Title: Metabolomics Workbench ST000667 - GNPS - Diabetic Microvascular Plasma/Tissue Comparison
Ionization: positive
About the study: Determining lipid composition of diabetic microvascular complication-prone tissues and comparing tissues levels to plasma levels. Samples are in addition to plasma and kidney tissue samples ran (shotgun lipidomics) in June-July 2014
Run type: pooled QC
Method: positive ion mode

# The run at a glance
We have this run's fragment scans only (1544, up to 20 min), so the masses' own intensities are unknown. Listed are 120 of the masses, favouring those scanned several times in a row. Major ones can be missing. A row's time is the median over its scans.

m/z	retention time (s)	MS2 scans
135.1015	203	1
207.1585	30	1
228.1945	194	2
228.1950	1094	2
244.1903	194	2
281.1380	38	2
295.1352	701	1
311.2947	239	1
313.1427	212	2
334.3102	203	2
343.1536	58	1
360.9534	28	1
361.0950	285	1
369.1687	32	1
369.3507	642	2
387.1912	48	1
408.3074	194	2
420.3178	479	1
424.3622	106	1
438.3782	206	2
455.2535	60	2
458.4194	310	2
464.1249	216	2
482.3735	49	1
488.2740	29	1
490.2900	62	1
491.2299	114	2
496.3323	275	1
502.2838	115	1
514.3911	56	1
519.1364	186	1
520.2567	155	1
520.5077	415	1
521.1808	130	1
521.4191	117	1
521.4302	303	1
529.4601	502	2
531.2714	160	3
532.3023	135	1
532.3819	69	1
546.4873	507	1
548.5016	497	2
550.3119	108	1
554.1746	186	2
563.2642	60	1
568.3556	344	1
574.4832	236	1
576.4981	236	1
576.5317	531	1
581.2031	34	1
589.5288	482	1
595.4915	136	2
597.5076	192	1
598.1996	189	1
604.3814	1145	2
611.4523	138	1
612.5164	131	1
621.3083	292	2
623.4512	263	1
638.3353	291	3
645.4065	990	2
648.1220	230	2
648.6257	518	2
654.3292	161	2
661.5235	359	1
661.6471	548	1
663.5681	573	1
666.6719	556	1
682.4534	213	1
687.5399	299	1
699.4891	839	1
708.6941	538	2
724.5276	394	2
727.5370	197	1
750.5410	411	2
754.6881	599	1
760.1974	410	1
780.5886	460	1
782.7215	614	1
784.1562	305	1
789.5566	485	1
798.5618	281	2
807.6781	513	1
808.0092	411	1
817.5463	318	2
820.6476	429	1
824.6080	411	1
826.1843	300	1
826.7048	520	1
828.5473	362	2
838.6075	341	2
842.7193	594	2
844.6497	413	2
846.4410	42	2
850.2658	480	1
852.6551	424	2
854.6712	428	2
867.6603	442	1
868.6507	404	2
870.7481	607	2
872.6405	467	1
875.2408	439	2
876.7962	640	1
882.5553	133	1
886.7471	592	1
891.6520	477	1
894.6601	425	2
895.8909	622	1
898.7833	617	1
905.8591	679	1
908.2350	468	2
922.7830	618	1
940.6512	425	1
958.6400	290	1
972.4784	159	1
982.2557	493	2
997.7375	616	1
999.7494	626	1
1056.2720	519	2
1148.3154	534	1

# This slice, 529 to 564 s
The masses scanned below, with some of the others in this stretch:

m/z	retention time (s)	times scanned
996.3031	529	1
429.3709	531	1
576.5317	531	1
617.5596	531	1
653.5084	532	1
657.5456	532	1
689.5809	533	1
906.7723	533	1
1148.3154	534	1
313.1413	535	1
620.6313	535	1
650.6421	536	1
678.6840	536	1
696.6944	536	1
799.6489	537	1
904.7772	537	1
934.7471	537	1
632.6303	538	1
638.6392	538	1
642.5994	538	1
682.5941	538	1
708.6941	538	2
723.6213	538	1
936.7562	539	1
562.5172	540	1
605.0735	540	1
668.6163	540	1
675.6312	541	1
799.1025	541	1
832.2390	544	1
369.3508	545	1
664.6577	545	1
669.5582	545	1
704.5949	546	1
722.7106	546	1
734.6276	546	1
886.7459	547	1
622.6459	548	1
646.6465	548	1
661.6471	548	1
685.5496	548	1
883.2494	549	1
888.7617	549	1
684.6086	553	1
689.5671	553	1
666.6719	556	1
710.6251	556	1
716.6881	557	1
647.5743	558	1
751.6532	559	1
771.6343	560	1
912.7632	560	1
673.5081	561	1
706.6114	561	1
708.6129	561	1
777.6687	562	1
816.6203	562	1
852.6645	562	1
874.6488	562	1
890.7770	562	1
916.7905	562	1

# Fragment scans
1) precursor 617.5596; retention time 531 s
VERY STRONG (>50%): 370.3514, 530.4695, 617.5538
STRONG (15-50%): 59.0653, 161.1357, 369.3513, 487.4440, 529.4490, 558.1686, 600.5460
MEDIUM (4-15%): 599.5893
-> Ion formula probably C39H73N2O3+. Another ion of the same compound would help confirm this.

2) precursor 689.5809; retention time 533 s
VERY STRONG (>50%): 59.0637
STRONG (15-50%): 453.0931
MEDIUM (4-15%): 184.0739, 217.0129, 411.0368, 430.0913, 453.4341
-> Ion formula probably C42H82KO4+. Another ion of the same compound would help confirm this.

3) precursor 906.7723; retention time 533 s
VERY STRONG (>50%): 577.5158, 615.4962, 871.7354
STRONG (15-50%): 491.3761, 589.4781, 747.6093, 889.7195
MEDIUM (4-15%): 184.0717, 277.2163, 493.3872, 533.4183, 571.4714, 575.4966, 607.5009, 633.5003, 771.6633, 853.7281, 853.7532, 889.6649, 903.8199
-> Ion formula probably C55H104NO8+.
Assigned peaks: m/z 277.2163 C18H29O2+ | m/z 491.3761 C30H51O5+ | m/z 533.4183 C33H57O5+ | m/z 577.5158 C37H69O4+ | m/z 747.6093 C46H83O7+ (loss of C9H21NO) | m/z 853.7281 C55H97O6+ (loss of 2 H2O + NH3) | m/z 853.7532 C52H101O8+ (loss of C3H3N) | m/z 871.7354 C55H99O7+ (loss of H2O + NH3)

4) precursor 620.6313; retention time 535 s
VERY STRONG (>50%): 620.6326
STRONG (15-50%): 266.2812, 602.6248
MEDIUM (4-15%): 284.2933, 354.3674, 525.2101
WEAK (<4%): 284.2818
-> A weak lead: Cer 41:0;O2, C41H83NO3, [M+H-H2O]+. Another ion of the same compound would help confirm this.
Assigned peaks: m/z 284.2933 C18H38NO+ | m/z 602.6248 C41H80NO+ (loss of H2O) | m/z 620.6326 C41H82NO2+ precursor

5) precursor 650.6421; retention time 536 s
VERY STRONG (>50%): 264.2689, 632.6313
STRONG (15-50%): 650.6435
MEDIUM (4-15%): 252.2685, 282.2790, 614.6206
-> Lipid: Cer 18:1;O2/24:0 (C42H83NO3, [M+H]+). Double-bond positions are not determined.
Assigned peaks: m/z 252.2685 C17H34N+ | m/z 264.2689 C18H34N+ | m/z 282.2790 C18H36NO+ | m/z 614.6206 C42H80NO+ (loss of 2 H2O) | m/z 632.6313 C42H82NO2+ (loss of H2O) | m/z 650.6435 C42H84NO3+ precursor

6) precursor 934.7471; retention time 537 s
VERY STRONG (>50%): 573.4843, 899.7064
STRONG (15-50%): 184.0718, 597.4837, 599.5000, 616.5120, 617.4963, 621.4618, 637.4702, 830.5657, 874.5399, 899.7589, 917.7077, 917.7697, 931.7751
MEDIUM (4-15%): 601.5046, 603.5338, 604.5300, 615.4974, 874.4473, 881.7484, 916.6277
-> Ion formula probably C57H101NNaO7+. Another ion of the same compound would help confirm this.
Assigned peaks: m/z 597.4837 C37H66NaO4+ | m/z 601.5046 C35H69O7+ | m/z 617.4963 C40H66NaO3+

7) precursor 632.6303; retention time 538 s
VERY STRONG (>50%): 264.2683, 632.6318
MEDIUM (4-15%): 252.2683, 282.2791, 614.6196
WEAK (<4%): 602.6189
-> Appears at about the same time as scan 5, and the two masses fit one molecule, C42H83NO3, as [M+H]+ there and [M+H-H2O]+ here. So this ion is probably C42H82NO2+.
Assigned peaks: m/z 252.2683 C17H34N+ | m/z 264.2683 C18H34N+ | m/z 282.2791 C18H36NO+ | m/z 614.6196 C42H80NO+ (loss of H2O) | m/z 632.6318 C42H82NO2+ precursor

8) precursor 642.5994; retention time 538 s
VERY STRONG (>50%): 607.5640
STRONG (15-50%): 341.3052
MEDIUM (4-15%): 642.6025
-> Ion formula probably C39H80NO5+.
Assigned peaks: m/z 341.3052 C21H41O3+ | m/z 607.5640 C39H75O4+ (loss of H2O + NH3) | m/z 642.6025 C39H80NO5+ precursor

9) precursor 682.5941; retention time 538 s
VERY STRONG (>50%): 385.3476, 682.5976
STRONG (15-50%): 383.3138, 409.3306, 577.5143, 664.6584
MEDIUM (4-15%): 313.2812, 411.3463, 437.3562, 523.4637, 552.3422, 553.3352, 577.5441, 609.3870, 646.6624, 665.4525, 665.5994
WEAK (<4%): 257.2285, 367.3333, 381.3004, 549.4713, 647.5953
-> Level 3: TG 38:1 | C41H76O6 | [M+NH4]+.
Assigned peaks: m/z 257.2285 C19H29+ | m/z 381.3004 C23H41O4+ | m/z 383.3138 C23H43O4+ | m/z 409.3306 C25H45O4+ | m/z 411.3463 C25H47O4+ | m/z 682.5976 C41H80NO6+ precursor

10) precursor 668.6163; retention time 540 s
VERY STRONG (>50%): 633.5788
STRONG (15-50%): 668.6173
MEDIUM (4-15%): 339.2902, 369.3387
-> Ion C41H82NO5+, likely [M+NH4]+ of C41H78O5; structure open. Likely class: Glycerolipids.
Assigned peaks: m/z 339.2902 C21H39O3+ | m/z 369.3387 C23H45O3+ | m/z 633.5788 C41H77O4+ (loss of H2O + NH3) | m/z 668.6173 C41H82NO5+ precursor

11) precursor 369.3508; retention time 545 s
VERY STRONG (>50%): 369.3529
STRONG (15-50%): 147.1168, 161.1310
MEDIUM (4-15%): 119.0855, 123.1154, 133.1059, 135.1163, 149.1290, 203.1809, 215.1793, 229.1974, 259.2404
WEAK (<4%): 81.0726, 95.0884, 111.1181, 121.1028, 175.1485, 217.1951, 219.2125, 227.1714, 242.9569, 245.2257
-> Ion formula C27H45+; adduct and structure open. Likely class: Steroids and steroid derivatives. Possibly formed in the source.
Assigned peaks: m/z 111.1181 C8H15+ | m/z 119.0855 C9H11+ | m/z 121.1028 C9H13+ | m/z 135.1163 C10H15+ | m/z 147.1168 C11H15+ | m/z 175.1485 C13H19+ (loss of C14H26) | m/z 203.1809 C15H23+ (loss of C12H22) | m/z 215.1793 C16H23+ (loss of C11H22) | m/z 217.1951 C16H25+ (loss of C11H20) | m/z 219.2125 C16H27+ (loss of C11H18) | m/z 229.1974 C17H25+ (loss of C10H20) | m/z 245.2257 C18H29+ (loss of C9H16) | m/z 369.3529 C27H45+ precursor

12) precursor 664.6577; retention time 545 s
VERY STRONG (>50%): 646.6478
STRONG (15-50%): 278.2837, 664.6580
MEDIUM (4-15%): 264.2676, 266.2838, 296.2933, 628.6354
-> Ion C43H86NO3+, likely [M+H]+ of C43H85NO3; structure open. Likely class: Sphingolipids.
Assigned peaks: m/z 264.2676 C18H34N+ | m/z 266.2838 C18H36N+ | m/z 278.2837 C19H36N+ | m/z 296.2933 C19H38NO+ | m/z 628.6354 C43H82NO+ (loss of 2 H2O) | m/z 646.6478 C43H84NO2+ (loss of H2O) | m/z 664.6580 C43H86NO3+ precursor

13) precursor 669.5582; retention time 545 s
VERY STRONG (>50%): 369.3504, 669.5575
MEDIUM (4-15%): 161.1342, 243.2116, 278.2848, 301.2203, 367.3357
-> [M+H]+ of C47H72O2; a weak lead is CC(C=CC1=C(C)CCCC1(C)C)=CC=CC(C)=CC(=O)OC1CCC2(C)C(=CCC3C2CCC2(C)C(C(C)CCCC(C)C)CCC32)C1 or something close to it.
Possible structures for C47H72O2 [M+H]+ (probability): CC(C=CC1=C(C)CCCC1(C)C)=CC=CC(C)=CC(=O)OC1CCC2(C)C(=CCC3C2CCC2(C)C(C(C)CCCC(C)C)CCC32)C1, p=26% | CC(C=CC1=C(C)CCCC1(C)C)=CC=CC(C)=CC(=O)OC1CCC2(C)C(=CCC3C4CC(C(C)CCCC(C)C)CC4(C)CCC32)C1, p=11% | none of these, p=63%
Assigned peaks: m/z 161.1342 C12H17+ | m/z 243.2116 C18H27+ | m/z 367.3357 C27H43+ | m/z 369.3504 C27H45+ | m/z 669.5575 C47H73O2+ precursor

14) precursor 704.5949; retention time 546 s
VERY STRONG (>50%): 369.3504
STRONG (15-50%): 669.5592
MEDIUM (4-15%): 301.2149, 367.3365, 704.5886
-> [M+NH4]+ of CE 20:5;O, C47H74O3.
Assigned peaks: m/z 301.2149 C20H29O2+ | m/z 367.3365 C27H43+ | m/z 369.3504 C27H45+ | m/z 669.5592 C47H73O2+ (loss of H2O + NH3)

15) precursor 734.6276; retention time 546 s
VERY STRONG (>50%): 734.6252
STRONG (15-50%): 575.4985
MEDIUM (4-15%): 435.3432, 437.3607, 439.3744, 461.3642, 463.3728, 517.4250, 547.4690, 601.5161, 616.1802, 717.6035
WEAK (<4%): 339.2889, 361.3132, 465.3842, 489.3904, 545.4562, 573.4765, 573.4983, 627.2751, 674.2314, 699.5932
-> triacylglycerol; TG 42:3; C45H80O6; [M+NH4]+. Only the total of carbons and double bonds is known.
Assigned peaks: m/z 339.2889 C21H39O3+ | m/z 361.3132 C24H41O2+ | m/z 437.3607 C27H49O4+ | m/z 461.3642 C29H49O4+ | m/z 517.4250 C33H57O4+ | m/z 545.4562 C35H61O4+ (loss of C10H23NO2) | m/z 547.4690 C35H63O4+ (loss of C10H21NO2) | m/z 601.5161 C39H69O4+ (loss of C6H15NO2) | m/z 699.5932 C45H79O5+ (loss of H2O + NH3) | m/z 717.6035 C45H81O6+ (loss of NH3) | m/z 734.6252 C45H84NO6+ precursor

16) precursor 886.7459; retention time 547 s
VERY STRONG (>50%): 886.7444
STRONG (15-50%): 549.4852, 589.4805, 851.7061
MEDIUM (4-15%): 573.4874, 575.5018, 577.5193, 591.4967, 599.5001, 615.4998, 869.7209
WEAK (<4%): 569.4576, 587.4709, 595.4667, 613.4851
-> Ion formula C55H100NO7+; adduct and structure open.
Assigned peaks: m/z 549.4852 C35H65O4+ | m/z 569.4576 C37H61O4+ | m/z 573.4874 C37H65O4+ | m/z 575.5018 C37H67O4+ | m/z 577.5193 C37H69O4+ | m/z 587.4709 C37H63O5+ | m/z 589.4805 C37H65O5+ | m/z 591.4967 C37H67O5+ | m/z 599.5001 C39H67O4+ | m/z 613.4851 C39H65O5+ | m/z 615.4998 C39H67O5+ | m/z 869.7209 C55H97O7+ (loss of NH3) | m/z 886.7444 C55H100NO7+ precursor

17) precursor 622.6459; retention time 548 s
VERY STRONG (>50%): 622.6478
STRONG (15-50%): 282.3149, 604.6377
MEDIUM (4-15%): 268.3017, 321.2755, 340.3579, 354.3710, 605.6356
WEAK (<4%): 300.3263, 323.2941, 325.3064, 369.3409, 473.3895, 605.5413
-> Ion C41H84NO2+, likely [M+H]+ of C41H83NO2; structure open.
Possible structures for C41H83NO2 [M+H]+ (probability): CCCCCCCCCCCCCCCCCCCCCCC(=O)NC(C)C(O)CCCCCCCCCCCCCCC (in silico), p=11% | none of these, p=89%
Assigned peaks: m/z 268.3017 C18H38N+ | m/z 282.3149 C19H40N+ | m/z 300.3263 C19H42NO+ | m/z 323.2941 C21H39O2+ | m/z 340.3579 C22H46NO+ | m/z 354.3710 C23H48NO+ | m/z 604.6377 C41H82NO+ (loss of H2O) | m/z 622.6478 C41H84NO2+ precursor

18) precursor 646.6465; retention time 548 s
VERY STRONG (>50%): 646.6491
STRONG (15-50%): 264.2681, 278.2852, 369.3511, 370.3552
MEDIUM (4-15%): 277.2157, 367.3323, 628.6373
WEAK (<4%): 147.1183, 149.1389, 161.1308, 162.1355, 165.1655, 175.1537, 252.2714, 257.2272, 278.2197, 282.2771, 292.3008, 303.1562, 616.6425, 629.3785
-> Appears at about the same time as scan 12, and together they fit one molecule, C43H85NO3, as [M+H]+ there and [M+H-H2O]+ here. The ion is then C43H84NO2+.

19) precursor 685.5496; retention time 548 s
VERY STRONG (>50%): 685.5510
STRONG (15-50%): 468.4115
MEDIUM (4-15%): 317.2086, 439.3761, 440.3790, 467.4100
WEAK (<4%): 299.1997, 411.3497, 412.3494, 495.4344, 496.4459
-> Ion formula C45H74NaO3+; adduct and structure open. Another ion of the same compound would help confirm this.

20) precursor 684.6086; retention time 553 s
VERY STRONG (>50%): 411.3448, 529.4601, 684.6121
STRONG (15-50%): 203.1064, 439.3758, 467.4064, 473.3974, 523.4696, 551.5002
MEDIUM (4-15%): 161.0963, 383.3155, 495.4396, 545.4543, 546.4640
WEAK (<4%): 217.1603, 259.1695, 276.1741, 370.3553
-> Lipid: TG 38:0 (C41H78O6, [M+NH4]+).
Assigned peaks: m/z 161.0963 C11H13O+ | m/z 203.1064 C13H15O2+ | m/z 217.1603 C15H21O+ | m/z 259.1695 C17H23O2+ | m/z 383.3155 C23H43O4+ | m/z 411.3448 C25H47O4+ | m/z 439.3758 C27H51O4+ | m/z 495.4396 C31H59O4+ (loss of C10H23NO2) | m/z 523.4696 C33H63O4+ (loss of C8H19NO2) | m/z 551.5002 C35H67O4+ (loss of C6H15NO2) | m/z 684.6121 C41H82NO6+ precursor

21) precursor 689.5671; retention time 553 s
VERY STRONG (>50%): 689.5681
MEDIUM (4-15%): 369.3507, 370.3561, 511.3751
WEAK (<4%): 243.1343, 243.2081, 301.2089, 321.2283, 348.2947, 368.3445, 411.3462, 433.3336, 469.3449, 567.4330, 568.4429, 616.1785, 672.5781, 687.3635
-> Elutes with scan 20, and the two masses fit one molecule, C41H78O6, as [M+NH4]+ there and [M+Na]+ here. The ion is then C41H78NaO6+.
Assigned peaks: m/z 321.2283 C16H33O6+ | m/z 433.3336 C25H46NaO4+ | m/z 689.5681 C41H78NaO6+ precursor

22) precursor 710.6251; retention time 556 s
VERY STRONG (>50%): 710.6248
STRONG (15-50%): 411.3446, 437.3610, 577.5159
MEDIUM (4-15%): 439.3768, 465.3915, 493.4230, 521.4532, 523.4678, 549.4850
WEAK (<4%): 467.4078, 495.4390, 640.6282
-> Level 3: TG 40:1 | C43H80O6 | [M+NH4]+. Sum composition; the individual chains are not resolved.
Assigned peaks: m/z 411.3446 C25H47O4+ | m/z 437.3610 C27H49O4+ | m/z 439.3768 C27H51O4+ | m/z 465.3915 C29H53O4+ | m/z 467.4078 C29H55O4+ | m/z 493.4230 C31H57O4+ | m/z 495.4390 C31H59O4+ | m/z 521.4532 C33H61O4+ (loss of C10H23NO2) | m/z 549.4850 C35H65O4+ (loss of C8H19NO2) | m/z 577.5159 C37H69O4+ (loss of C6H15NO2) | m/z 640.6282 C40H82NO4+ (loss of C3H2O2) | m/z 710.6248 C43H84NO6+ precursor

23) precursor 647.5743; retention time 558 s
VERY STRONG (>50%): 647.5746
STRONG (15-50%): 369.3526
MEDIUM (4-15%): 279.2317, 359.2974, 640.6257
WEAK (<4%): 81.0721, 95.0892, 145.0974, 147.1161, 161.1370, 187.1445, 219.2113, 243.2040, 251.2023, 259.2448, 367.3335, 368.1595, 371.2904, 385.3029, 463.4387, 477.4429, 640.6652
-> Ion C45H75O2+, likely [M+H]+ of C45H74O2; structure open.
Assigned peaks: m/z 147.1161 C11H15+ | m/z 219.2113 C16H27+ | m/z 251.2023 C16H27O2+ | m/z 259.2448 C19H31+ | m/z 279.2317 C18H31O2+ | m/z 359.2974 C24H39O2+ | m/z 369.3526 C27H45+ | m/z 477.4429 C35H57+ (loss of C10H18O2) | m/z 647.5746 C45H75O2+ precursor

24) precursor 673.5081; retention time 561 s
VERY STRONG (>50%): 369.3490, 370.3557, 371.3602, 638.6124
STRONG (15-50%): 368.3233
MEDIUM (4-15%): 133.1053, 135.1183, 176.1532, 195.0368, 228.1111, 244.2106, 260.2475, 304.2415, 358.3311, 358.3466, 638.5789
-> Likely inorganic or metal-containing ion. A better scan would help confirm this.

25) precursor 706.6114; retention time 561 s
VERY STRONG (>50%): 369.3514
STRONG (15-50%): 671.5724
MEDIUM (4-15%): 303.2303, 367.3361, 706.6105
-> [M+NH4]+ of CE 20:4;O, C47H76O3.
Assigned peaks: m/z 303.2303 C20H31O2+ | m/z 367.3361 C27H43+ | m/z 369.3514 C27H45+ | m/z 671.5724 C47H75O2+ (loss of H2O + NH3) | m/z 706.6105 C47H80NO3+ precursor

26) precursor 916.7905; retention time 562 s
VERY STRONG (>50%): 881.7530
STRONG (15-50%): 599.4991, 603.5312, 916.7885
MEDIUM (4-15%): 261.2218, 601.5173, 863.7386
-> Ion formula C57H106NO7+; adduct and structure open.

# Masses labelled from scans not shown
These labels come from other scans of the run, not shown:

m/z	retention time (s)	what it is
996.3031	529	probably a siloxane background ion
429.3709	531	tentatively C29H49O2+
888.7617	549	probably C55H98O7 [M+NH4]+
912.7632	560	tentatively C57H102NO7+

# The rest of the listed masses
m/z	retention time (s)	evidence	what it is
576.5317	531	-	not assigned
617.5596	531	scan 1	tentatively C39H73N2O3+
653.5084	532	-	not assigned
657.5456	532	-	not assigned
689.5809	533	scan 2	tentatively C42H82KO4+
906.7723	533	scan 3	tentatively C55H104NO8+
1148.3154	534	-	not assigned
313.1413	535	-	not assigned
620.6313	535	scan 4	tentatively Cer 41:0;O2, C41H83NO3 [M+H-H2O]+
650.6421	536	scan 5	Cer 18:1;O2/24:0, C42H83NO3 [M+H]+
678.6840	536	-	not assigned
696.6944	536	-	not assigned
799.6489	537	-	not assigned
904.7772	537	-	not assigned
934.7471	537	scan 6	tentatively C57H101NNaO7+
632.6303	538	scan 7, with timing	probably [M+H-H2O]+ of the molecule that gives 650.6421 (Cer 18:1;O2/24:0)
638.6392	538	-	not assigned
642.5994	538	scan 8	tentatively C39H80NO5+
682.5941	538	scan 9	TG 38:1, C41H76O6 [M+NH4]+
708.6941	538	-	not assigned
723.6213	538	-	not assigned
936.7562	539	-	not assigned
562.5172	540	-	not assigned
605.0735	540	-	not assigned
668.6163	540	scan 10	probably C41H78O5 [M+NH4]+
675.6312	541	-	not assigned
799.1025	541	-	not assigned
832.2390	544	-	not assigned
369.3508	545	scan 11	C27H45+
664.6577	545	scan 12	probably C43H85NO3 [M+H]+
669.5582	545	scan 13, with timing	tentatively CC(C=CC1=C(C)CCCC1(C)C)=CC=CC(C)=CC(=O)OC1CCC2(C)C(=CCC3C2CCC2(C)C(C(C)CCCC(C)C)CCC32)C1 or an isomer, C47H72O2 [M+H]+, though it may just be [M+H-H2O]+ of the molecule that gives 704.5949 (CE 20:5;O)
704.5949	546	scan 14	CE 20:5;O, C47H74O3 [M+NH4]+
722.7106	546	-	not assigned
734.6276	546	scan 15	TG 42:3, C45H80O6 [M+NH4]+
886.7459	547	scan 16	C55H100NO7+
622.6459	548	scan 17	probably C41H83NO2 [M+H]+
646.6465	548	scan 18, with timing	probably [M+H-H2O]+ of the molecule that gives 664.6577 (C43H85NO3)
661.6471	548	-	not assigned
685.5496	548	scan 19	probably C45H74NaO3+
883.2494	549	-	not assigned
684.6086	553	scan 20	TG 38:0, C41H78O6 [M+NH4]+
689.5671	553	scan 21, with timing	probably [M+Na]+ of the molecule that gives 684.6086 (TG 38:0)
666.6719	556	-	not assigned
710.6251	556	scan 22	TG 40:1, C43H80O6 [M+NH4]+
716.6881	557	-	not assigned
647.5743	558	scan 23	probably C45H74O2 [M+H]+
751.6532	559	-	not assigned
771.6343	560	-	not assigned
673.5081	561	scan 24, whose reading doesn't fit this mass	not assigned
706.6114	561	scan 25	CE 20:4;O, C47H76O3 [M+NH4]+
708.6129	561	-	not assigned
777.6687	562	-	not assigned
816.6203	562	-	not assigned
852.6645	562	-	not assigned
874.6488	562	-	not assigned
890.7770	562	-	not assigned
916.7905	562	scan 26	probably C57H106NO7+

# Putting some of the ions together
- At 536 s, 2 masses probably come from one molecule, Cer 18:1;O2/24:0 (C42H83NO3): 650.6421 [M+H]+ and 632.6303 [M+H-H2O]+.
- At 545 s, 2 masses probably come from one molecule, C43H85NO3: 664.6577 [M+H]+ and 646.6465 [M+H-H2O]+.
- At 553 s, 2 masses probably come from one molecule, TG 38:0 (C41H78O6): 684.6086 [M+NH4]+ and 689.5671 [M+Na]+.